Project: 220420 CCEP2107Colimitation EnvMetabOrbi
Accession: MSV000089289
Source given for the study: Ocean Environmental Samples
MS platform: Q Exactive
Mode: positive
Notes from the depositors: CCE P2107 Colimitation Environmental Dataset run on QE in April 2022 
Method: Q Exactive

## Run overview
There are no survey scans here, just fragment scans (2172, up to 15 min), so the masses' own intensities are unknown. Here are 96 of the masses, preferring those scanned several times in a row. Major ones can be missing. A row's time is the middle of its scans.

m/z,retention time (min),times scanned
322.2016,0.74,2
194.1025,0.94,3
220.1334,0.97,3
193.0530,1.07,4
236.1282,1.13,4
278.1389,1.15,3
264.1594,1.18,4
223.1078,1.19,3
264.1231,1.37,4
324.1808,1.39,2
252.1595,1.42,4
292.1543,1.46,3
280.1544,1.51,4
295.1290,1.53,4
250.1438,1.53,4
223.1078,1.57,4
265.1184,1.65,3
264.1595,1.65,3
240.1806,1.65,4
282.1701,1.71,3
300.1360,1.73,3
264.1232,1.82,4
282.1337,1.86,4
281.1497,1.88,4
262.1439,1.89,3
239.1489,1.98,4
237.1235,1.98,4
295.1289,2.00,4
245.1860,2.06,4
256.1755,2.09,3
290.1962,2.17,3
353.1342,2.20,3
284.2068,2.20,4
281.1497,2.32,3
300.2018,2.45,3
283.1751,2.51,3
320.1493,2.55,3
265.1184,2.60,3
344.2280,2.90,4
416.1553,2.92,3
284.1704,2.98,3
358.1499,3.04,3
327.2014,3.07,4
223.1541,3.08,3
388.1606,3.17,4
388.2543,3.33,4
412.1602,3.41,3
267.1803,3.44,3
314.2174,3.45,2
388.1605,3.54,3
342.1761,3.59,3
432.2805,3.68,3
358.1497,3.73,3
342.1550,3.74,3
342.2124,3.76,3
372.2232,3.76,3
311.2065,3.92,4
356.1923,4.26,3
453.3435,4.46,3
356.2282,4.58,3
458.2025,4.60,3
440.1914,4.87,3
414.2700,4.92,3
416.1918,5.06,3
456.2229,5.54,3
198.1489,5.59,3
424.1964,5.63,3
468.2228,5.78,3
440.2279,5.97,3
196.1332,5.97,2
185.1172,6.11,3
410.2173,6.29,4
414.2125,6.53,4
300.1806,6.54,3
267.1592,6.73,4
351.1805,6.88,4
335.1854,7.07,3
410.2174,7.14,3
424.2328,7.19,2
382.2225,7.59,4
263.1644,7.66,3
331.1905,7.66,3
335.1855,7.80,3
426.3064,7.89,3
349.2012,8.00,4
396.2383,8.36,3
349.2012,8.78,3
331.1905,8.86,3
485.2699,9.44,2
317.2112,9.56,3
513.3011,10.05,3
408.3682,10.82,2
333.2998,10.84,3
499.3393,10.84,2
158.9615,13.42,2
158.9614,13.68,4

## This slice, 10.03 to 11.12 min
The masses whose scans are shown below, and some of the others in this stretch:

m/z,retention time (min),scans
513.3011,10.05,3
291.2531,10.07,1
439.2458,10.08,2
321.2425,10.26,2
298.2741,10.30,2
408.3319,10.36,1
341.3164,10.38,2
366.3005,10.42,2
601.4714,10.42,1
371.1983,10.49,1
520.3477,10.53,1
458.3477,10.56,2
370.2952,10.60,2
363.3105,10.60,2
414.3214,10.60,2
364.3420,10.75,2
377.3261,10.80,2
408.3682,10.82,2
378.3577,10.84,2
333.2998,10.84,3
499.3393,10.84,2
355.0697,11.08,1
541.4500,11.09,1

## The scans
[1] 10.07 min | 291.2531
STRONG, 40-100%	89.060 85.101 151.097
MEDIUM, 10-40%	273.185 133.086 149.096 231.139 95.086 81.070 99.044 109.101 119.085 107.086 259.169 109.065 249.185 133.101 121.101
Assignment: Ion formula probably C16H35O4+. (p = 0.57).
Possible structures for C16H34O4 [M+H]+ (probability):
- 2-[2-(2-decoxyethoxy)ethoxy]ethanol, CCCCCCCCCCOCCOCCOCCO: 0.13
- not listed: 0.87
Peak formulas, by exact mass:
- m/z 81.070 C6H9+
- m/z 85.101 C6H13+
- m/z 95.086 C7H11+
- m/z 99.044 C5H7O2+
- m/z 107.086 C8H11+
- m/z 109.065 C7H9O+
- m/z 109.101 C8H13+
- m/z 119.085 C9H11+
- m/z 133.101 C10H13+
- m/z 151.097 C6H15O4+

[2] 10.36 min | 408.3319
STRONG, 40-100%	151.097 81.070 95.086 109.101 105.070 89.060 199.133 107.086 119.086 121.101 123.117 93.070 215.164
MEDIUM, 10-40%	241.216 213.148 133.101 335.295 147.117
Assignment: Formula candidates: C21H46NO6+ 0.69. If right, neutral C21H42O6, [M+NH4]+. Under C21H46NO6+: assigned ions: 215.164 C12H23O3+, 213.148 C12H21O3+, 199.133 C11H19O3+, 151.097 C6H15O4+, 147.117 C11H15+, 133.101 C10H13+, 123.117 C9H15+, 119.086 C9H11+, 109.101 C8H13+, 107.086 C8H11+, 105.070 C8H9+, 95.086 C7H11+, 93.070 C7H9+, 81.070 C6H9+.

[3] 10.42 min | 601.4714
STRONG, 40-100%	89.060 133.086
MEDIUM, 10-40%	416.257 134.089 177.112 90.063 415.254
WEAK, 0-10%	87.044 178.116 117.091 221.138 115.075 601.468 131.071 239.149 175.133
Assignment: [M+NH4]+ of C30H62O10; probably Polidocanol, CCCCCCCCCCCCOCCOCCOCCOCCOCCOCCOCCOCCOCCO or a near isomer. What was isolated is the M+1 isotope of that ion. (p = 0.80)

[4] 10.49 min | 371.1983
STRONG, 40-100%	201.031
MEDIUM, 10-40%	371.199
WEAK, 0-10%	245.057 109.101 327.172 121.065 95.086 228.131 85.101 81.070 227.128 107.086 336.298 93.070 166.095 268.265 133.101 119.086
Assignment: Formula candidates: C19H32O5P+ 0.14. By mass alone: 121.065 C8H9O+, 109.101 C8H13+, 95.086 C7H11+, 85.101 C6H13+, 81.070 C6H9+.

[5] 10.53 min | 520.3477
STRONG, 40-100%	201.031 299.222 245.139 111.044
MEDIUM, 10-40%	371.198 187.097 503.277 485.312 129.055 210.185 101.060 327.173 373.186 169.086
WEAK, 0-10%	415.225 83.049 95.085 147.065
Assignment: C26H50NO9+; most likely C26H46O9 as [M+NH4]+. No structure assigned. (p = 0.95).
Peak formulas, by exact mass:
- m/z 83.049 C5H7O+
- m/z 95.085 C7H11+
- m/z 101.060 C5H9O2+
- m/z 111.044 C6H7O2+
- m/z 129.055 C6H9O3+
- m/z 147.065 C6H11O4+
- m/z 169.086 C9H13O3+
- m/z 187.097 C9H15O4+
- m/z 210.185 C13H24NO+
- m/z 245.139 C12H21O5+
- m/z 299.222 C17H31O4+
- m/z 485.312 C26H45O8+ (loss of H2O + NH3)

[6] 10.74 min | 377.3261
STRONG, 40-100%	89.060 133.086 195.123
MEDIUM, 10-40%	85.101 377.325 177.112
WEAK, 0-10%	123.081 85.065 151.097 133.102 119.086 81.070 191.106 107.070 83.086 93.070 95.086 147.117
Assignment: Tentatively 2-[2-[2-(2-tridecoxyethoxy)ethoxy]ethoxy]ethanol, CCCCCCCCCCCCCOCCOCCOCCOCCO or a related isomer (C21H44O5, [M+H]+). (p = 0.60).
Peak formulas, by exact mass:
- m/z 81.070 C6H9+
- m/z 83.086 C6H11+
- m/z 85.065 C5H9O+
- m/z 85.101 C6H13+
- m/z 93.070 C7H9+
- m/z 95.086 C7H11+
- m/z 107.070 C4H11O3+
- m/z 119.086 C9H11+
- m/z 123.081 C8H11O+
- m/z 133.102 C10H13+
- m/z 147.117 C11H15+
- m/z 151.097 C6H15O4+
- m/z 195.123 C8H19O5+
- m/z 377.325 C21H45O5+ (precursor)

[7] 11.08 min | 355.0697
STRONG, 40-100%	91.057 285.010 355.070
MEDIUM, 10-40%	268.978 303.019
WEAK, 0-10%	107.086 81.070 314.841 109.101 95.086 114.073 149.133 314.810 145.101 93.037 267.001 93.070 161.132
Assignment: By mass alone: 107.086 C8H11+, 81.070 C6H9+.

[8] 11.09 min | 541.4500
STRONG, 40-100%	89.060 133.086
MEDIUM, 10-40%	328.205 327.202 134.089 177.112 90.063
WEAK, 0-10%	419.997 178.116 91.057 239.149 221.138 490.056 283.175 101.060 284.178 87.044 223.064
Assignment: By mass alone: 133.086 C6H13O3+, 89.060 C4H9O2+. Possible markers: 133.086 (polyethylene glycol unit), 89.060 (polyethylene glycol unit).

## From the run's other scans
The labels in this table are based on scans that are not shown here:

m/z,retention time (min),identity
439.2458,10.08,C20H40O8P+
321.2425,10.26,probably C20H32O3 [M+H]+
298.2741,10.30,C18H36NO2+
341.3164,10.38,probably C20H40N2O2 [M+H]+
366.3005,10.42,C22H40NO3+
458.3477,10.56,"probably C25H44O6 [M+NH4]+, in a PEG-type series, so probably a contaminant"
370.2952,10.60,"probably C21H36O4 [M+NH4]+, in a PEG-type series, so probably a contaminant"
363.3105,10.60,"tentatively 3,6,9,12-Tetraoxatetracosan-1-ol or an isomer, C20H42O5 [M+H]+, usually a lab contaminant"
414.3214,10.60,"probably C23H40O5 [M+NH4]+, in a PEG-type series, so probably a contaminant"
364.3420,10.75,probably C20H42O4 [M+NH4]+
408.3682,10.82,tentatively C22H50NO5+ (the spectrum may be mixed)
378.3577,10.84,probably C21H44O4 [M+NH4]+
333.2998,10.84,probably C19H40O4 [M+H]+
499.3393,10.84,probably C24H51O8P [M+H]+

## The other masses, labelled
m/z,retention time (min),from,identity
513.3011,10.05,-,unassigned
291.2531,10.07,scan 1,tentatively C16H35O4+
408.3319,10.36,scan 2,unassigned
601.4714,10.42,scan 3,perhaps an isotope peak of C30H66NO10+
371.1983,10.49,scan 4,unassigned
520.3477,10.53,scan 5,probably C26H46O9 [M+NH4]+
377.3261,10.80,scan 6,"tentatively 2-[2-[2-(2-tridecoxyethoxy)ethoxy]ethoxy]ethanol or an isomer, C21H44O5 [M+H]+, usually a lab contaminant"
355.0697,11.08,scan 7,unassigned
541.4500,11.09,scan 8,unassigned